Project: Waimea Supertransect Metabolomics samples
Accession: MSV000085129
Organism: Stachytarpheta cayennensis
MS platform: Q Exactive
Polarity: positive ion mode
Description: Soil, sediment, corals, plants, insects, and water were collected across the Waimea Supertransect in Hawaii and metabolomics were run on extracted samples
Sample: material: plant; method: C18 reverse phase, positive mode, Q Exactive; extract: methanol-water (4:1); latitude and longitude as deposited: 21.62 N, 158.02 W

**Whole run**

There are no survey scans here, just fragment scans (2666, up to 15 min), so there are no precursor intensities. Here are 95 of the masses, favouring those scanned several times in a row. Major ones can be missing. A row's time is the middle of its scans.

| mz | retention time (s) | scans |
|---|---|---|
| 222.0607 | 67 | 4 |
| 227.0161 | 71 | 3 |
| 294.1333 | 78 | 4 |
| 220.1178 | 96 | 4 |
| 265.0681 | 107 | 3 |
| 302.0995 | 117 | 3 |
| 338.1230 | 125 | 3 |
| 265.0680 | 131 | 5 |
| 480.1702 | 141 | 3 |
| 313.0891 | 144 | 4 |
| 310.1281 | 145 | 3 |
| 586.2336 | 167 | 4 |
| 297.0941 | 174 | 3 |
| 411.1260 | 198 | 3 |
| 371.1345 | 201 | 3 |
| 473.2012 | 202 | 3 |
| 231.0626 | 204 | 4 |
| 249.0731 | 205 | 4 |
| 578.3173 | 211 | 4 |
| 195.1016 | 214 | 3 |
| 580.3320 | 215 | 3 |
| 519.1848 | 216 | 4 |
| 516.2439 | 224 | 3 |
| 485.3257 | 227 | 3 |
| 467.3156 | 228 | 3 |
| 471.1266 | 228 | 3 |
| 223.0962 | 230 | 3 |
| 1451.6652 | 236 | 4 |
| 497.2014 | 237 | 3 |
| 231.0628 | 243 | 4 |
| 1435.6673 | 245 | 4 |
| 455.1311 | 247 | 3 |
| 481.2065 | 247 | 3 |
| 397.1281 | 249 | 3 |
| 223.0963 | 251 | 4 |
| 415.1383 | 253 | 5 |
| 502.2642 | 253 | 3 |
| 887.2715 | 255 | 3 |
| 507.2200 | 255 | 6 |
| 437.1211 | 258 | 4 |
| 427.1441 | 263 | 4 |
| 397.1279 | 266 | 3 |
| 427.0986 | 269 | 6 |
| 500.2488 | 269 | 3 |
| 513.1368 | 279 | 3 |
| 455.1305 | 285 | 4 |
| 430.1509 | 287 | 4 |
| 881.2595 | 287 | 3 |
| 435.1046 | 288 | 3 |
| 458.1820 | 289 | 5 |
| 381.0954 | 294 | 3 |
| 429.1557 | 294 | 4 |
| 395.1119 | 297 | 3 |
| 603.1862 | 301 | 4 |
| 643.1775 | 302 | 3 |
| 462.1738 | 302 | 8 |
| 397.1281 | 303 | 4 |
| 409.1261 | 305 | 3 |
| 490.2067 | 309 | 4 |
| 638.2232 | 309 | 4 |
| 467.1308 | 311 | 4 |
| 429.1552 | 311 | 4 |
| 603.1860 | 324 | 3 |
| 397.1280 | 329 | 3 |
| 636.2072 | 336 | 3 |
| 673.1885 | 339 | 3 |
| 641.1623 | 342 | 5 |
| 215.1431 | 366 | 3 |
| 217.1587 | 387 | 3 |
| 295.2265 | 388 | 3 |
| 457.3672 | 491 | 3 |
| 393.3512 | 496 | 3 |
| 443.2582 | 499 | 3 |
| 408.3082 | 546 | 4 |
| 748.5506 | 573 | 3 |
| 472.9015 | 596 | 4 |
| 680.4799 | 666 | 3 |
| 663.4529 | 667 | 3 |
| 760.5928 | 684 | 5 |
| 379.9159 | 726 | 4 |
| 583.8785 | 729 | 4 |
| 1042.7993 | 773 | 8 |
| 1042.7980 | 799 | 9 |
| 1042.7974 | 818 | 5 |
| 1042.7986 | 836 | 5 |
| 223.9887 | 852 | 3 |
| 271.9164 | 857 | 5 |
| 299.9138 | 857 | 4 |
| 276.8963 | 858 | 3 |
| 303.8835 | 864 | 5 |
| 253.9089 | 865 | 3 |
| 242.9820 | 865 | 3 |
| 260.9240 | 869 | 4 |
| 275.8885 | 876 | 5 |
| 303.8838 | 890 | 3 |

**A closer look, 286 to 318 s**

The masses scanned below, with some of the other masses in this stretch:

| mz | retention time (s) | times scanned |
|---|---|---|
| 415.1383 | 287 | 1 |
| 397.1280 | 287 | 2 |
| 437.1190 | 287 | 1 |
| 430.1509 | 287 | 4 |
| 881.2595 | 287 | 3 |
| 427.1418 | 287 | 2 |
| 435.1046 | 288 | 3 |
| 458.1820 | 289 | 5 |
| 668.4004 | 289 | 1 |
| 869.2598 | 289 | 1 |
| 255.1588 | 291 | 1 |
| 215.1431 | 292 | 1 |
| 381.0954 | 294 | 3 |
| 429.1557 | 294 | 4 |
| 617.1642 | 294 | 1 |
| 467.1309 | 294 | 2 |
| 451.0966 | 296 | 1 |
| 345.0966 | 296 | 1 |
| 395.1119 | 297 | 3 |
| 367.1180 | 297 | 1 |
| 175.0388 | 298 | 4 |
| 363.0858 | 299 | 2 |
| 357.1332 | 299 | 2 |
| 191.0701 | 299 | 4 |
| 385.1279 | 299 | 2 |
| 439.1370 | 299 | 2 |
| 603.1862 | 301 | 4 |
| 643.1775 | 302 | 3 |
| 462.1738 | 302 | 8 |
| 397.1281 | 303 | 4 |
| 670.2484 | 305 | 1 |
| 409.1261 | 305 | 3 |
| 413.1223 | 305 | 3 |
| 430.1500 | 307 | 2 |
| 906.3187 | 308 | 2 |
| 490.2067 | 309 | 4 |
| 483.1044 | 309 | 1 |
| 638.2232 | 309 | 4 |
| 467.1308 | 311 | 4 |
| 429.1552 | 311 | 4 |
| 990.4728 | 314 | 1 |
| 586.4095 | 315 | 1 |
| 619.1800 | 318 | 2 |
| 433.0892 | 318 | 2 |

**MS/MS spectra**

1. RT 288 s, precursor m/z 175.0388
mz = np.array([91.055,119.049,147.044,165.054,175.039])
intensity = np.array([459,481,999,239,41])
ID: Composition C10H7O3+; not identified further. Estimated probability 1.00.
Peak formulas, by exact mass:
- 91.055: C7H7+ (loss of C3O3)
- 119.049: C8H7O+ (loss of C2O2)
- 147.044: C9H7O2+ (loss of CO)
- 175.039: precursor

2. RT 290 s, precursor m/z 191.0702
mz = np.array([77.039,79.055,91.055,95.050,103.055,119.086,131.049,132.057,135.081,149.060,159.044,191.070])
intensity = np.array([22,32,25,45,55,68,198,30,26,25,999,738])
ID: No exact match. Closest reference: Sinapyl alcohol, COc1cc(C=CCO)cc(OC)c1O ([M+H-H2O]+ 193.0859), shifted by -2.0157 (-H2). That gives C11H11O3+. The formula is firmer than the structure.
Peak formulas, by exact mass:
- 77.039: C6H5+
- 79.055: C6H7+
- 91.055: C7H7+
- 95.050: C6H7O+ (loss of C5H4O2)
- 103.055: C8H7+ (loss of C3H4O3)
- 119.086: C9H11+ (loss of C2O3)
- 131.049: C9H7O+ (loss of C2H4O2)
- 135.081: C9H11O+ (loss of C2O2)
- 149.060: C9H9O2+ (loss of C2H2O)
- 159.044: C10H7O2+ (loss of CH4O)
- 191.070: precursor

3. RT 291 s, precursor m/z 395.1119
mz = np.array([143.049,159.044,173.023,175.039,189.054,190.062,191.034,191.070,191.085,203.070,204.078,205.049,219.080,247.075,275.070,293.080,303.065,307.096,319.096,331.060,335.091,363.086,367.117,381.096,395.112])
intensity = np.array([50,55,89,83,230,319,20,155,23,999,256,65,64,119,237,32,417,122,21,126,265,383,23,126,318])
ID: Composition C22H19O7+; not identified further. Estimated probability 0.94.
Peak formulas, by exact mass:
- 143.049: C10H7O+
- 159.044: C10H7O2+
- 175.039: C10H7O3+
- 189.054: C11H9O3+
- 190.062: C11H10O3+•
- 191.070: C11H11O3+
- 203.070: C12H11O3+
- 204.078: C12H12O3+•
- 205.049: C11H9O4+
- 219.080: C16H11O+
- 247.075: C17H11O2+
- 275.070: C18H11O3+
- 303.065: C19H11O4+ (loss of C3H8O3)
- 307.096: C19H15O4+ (loss of C3H4O3)
- 331.060: C20H11O5+
- 335.091: C20H15O5+ (loss of C2H4O2)
- 363.086: C21H15O6+ (loss of CH4O)
- 381.096: C21H17O7+ (loss of CH2)
- 395.112: precursor

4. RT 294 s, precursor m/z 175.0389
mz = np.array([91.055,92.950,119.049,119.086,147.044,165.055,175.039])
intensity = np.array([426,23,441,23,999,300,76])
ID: Composition C10H7O3+; not identified further. Estimated probability 1.00.
Peak formulas, by exact mass:
- 91.055: C7H7+ (loss of C3O3)
- 119.049: C8H7O+ (loss of C2O2)
- 147.044: C9H7O2+ (loss of CO)
- 175.039: precursor

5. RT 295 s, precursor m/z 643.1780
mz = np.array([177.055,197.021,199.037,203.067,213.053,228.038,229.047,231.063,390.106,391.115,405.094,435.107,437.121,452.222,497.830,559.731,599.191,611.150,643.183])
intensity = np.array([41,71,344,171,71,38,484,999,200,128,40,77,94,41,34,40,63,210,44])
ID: Ion C33H32NaO12+, likely [M+Na]+ of C33H32O12; structure open. Estimated probability 0.89.
Peak formulas, by exact mass:
- 177.055: C10H9O3+
- 197.021: C10H6NaO3+
- 199.037: C10H8NaO3+
- 203.067: C10H12NaO3+
- 213.053: C11H10NaO3+
- 229.047: C11H10NaO4+
- 231.063: C11H12NaO4+
- 391.115: C21H20NaO6+
- 437.121: C22H22NaO8+
- 599.191: C32H32NaO10+ (loss of CO2)
- 643.183: precursor

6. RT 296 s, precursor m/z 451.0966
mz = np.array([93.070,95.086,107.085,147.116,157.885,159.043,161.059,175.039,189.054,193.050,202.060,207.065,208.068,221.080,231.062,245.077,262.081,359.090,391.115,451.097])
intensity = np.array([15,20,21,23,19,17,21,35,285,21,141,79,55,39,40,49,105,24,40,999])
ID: Fragments with one fitting formula: 107.085 C8H11+, 95.086 C7H11+, 93.070 C7H9+.

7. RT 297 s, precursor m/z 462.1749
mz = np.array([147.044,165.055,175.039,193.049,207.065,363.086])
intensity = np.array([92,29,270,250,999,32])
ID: Ion C23H28NO9+, likely [M+NH4]+ of C23H24O9; structure open. Estimated probability 0.80.
Peak formulas, by exact mass:
- 147.044: C9H7O2+
- 175.039: C10H7O3+
- 193.049: C10H9O4+
- 207.065: C11H11O4+

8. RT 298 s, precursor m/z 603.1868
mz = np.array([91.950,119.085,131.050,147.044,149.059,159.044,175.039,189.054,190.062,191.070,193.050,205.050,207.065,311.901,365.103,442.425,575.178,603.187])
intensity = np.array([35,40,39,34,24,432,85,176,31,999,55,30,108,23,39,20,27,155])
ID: Formula candidates: C33H31O11+, score 0.47; C21H35N2O18+, score 0.26.

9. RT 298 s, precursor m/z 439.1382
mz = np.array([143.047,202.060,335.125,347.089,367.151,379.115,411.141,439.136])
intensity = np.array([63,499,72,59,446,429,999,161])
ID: Ion C22H24NaO8+, likely [M+Na]+ of C22H24O8; structure open. Estimated probability 0.81.
Peak formulas, by exact mass:
- 143.047: C8H8NaO+
- 202.060: C10H11NaO3+•
- 335.125: C19H20NaO4+
- 347.089: C19H16NaO5+ (loss of C3H8O3)
- 367.151: C20H24NaO5+ (loss of C2O3)
- 379.115: C20H20NaO6+ (loss of C2H4O2)
- 411.141: C21H24NaO7+ (loss of CO)
- 439.136: precursor

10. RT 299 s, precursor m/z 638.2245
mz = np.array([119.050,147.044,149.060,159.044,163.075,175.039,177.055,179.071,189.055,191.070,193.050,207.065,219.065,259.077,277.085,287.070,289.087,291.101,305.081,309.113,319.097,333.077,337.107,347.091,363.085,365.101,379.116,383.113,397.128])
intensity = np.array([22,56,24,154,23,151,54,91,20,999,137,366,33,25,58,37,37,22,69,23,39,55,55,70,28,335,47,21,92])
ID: Ion C33H36NO12+, likely [M+NH4]+ of C33H32O12; structure open. Estimated probability 0.87.
Peak formulas, by exact mass:
- 147.044: C9H7O2+
- 159.044: C10H7O2+
- 175.039: C10H7O3+
- 177.055: C10H9O3+
- 179.071: C10H11O3+
- 191.070: C11H11O3+
- 193.050: C10H9O4+
- 207.065: C11H11O4+
- 277.085: C18H13O3+
- 305.081: C19H13O4+
- 333.077: C20H13O5+
- 337.107: C20H17O5+
- 347.091: C21H15O5+
- 365.101: C21H17O6+
- 397.128: C22H21O7+

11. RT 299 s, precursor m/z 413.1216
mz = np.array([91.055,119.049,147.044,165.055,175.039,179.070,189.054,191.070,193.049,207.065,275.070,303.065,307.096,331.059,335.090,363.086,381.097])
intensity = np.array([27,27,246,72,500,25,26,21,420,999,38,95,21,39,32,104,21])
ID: Tentative composition C22H21O8+. Estimated probability 0.59.
Peak formulas, by exact mass:
- 147.044: C9H7O2+
- 165.055: C9H9O3+
- 175.039: C10H7O3+
- 193.049: C10H9O4+
- 207.065: C11H11O4+
- 303.065: C19H11O4+
- 363.086: C21H15O6+

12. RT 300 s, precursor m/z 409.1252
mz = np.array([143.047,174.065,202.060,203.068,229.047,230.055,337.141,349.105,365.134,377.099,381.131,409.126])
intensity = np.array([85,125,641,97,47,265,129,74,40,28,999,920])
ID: Ion C21H22NaO7+, likely [M+Na]+ of C21H22O7; structure open. Estimated probability 0.86.
Peak formulas, by exact mass:
- 143.047: C8H8NaO+
- 174.065: C9H11NaO2+•
- 202.060: C10H11NaO3+•
- 203.068: C10H12NaO3+
- 229.047: C11H10NaO4+
- 230.055: C11H11NaO4+•
- 337.141: C19H22NaO4+ (loss of C2O3)
- 349.105: C19H18NaO5+ (loss of C2H4O2)
- 381.131: C20H22NaO6+ (loss of CO)
- 409.126: precursor

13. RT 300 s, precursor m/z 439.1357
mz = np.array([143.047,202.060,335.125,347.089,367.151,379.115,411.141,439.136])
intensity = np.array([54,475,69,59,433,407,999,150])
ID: Ion C22H24NaO8+, likely [M+Na]+ of C22H24O8; structure open. Estimated probability 0.81.
Peak formulas, by exact mass:
- 143.047: C8H8NaO+
- 202.060: C10H11NaO3+•
- 335.125: C19H20NaO4+
- 347.089: C19H16NaO5+ (loss of C3H8O3)
- 367.151: C20H24NaO5+ (loss of C2O3)
- 379.115: C20H20NaO6+ (loss of C2H4O2)
- 411.141: C21H24NaO7+ (loss of CO)
- 439.136: precursor

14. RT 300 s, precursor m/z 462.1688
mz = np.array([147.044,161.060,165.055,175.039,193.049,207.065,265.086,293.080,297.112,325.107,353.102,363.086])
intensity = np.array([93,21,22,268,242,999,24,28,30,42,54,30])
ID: Formula candidates: C23H29NO7P+, score 0.13.

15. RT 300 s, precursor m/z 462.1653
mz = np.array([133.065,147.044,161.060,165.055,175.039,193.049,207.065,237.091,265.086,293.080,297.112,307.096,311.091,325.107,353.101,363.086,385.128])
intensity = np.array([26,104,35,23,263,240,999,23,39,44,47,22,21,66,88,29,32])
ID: Formula candidates: C25H24N3O6+, score 0.71. If right, neutral C25H23N3O6, [M+H]+. Assuming C25H24N3O6+: fragments: 325.107 C19H17O5+, 297.112 C18H17O4+, 207.065 C11H11O4+, 193.049 C10H9O4+, 175.039 C10H7O3+, 147.044 C9H7O2+.

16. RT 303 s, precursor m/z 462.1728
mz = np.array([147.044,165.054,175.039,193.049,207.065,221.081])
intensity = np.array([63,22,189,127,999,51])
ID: Formula candidates: C27H28NO4S+, score 0.76; C21H29NNaO9+, score 0.23. If right, neutral C27H27NO4S, [M+H]+. Assuming C27H28NO4S+: fragment formulas: 221.081 C12H13O4+, 207.065 C11H11O4+, 193.049 C10H9O4+, 175.039 C10H7O3+, 147.044 C9H7O2+.

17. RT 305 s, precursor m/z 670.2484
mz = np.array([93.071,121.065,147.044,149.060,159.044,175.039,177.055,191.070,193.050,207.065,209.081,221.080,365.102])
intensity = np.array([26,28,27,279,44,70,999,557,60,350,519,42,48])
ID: Ion C34H40NO13+, likely [M+NH4]+ of C34H36O13; structure open. Estimated probability 0.88.
Peak formulas, by exact mass:
- 149.060: C9H9O2+
- 159.044: C10H7O2+
- 175.039: C10H7O3+
- 177.055: C10H9O3+
- 191.070: C11H11O3+
- 193.050: C10H9O4+
- 207.065: C11H11O4+
- 209.081: C11H13O4+
- 221.080: C12H13O4+
- 365.102: C21H17O6+

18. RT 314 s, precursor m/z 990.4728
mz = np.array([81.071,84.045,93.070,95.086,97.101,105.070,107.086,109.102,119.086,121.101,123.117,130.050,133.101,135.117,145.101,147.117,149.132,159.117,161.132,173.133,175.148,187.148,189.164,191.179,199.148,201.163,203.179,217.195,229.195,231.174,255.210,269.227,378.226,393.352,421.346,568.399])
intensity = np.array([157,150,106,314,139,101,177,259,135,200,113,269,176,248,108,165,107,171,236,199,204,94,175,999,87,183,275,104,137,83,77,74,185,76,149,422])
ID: Fragments with one fitting formula: 173.133 C13H17+, 161.132 C12H17+, 159.117 C12H15+, 149.132 C11H17+, 147.117 C11H15+, 145.101 C11H13+, 135.117 C10H15+, 133.101 C10H13+, 130.050 C5H8NO3+, 123.117 C9H15+, 121.101 C9H13+, 119.086 C9H11+, 109.102 C8H13+, 107.086 C8H11+, 105.070 C8H9+, 97.101 C7H13+, 95.086 C7H11+, 93.070 C7H9+, 84.045 C4H6NO+, 81.071 C6H9+.

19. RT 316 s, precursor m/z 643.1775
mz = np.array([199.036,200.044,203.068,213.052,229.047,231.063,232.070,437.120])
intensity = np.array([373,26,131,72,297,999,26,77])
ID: Ion C33H32NaO12+, likely [M+Na]+ of C33H32O12; structure open. Estimated probability 0.80.
Peak formulas, by exact mass:
- 199.036: C10H8NaO3+
- 203.068: C10H12NaO3+
- 213.052: C11H10NaO3+
- 229.047: C11H10NaO4+
- 231.063: C11H12NaO4+

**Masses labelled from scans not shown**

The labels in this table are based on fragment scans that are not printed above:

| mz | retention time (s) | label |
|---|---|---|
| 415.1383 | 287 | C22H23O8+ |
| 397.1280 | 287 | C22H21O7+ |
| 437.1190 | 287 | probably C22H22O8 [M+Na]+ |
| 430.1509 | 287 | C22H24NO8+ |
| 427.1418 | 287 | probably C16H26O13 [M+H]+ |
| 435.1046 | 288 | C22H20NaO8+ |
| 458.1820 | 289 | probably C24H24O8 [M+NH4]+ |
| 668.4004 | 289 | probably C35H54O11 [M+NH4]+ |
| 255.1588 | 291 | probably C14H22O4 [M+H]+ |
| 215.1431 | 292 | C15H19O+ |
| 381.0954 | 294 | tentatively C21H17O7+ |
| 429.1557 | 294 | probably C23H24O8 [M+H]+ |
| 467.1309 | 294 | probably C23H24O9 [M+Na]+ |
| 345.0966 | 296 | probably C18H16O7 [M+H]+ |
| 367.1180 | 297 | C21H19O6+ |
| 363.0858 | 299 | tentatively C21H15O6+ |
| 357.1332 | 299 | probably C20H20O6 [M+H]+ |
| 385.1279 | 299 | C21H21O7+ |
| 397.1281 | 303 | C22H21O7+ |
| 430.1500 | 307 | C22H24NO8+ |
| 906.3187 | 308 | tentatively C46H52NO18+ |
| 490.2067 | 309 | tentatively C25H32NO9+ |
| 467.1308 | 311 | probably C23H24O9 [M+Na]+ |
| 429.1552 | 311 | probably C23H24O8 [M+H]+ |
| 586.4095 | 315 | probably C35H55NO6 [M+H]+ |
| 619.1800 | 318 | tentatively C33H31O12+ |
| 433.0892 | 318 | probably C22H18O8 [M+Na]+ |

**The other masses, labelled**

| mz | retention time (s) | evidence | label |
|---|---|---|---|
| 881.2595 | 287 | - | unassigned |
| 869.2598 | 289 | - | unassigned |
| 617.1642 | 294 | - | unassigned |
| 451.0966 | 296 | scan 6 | unassigned |
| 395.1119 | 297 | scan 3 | C22H19O7+ |
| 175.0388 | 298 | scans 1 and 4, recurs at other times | C10H7O3+ (perhaps background, or a peak's tail) |
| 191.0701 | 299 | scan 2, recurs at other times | C11H11O3+ (perhaps background, or a peak's tail) |
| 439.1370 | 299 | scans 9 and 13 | probably C22H24O8 [M+Na]+ |
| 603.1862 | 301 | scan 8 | unassigned |
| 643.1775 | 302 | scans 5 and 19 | probably C33H32O12 [M+Na]+ |
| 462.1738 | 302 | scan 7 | probably C23H24O9 [M+NH4]+ |
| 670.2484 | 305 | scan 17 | probably C34H36O13 [M+NH4]+ |
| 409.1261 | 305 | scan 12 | probably C21H22O7 [M+Na]+ |
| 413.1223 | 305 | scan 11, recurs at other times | tentatively C22H21O8+ (perhaps background, or a peak's tail) |
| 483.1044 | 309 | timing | probably [M+K]+ of the molecule that gives 467.1308 (C23H24O9) |
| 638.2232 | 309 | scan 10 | probably C33H32O12 [M+NH4]+ |
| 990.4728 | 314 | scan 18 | unassigned |

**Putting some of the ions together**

- At 311 s, 2 masses probably come from one molecule, C23H24O9: 467.1308 [M+Na]+ and 483.1044 [M+K]+.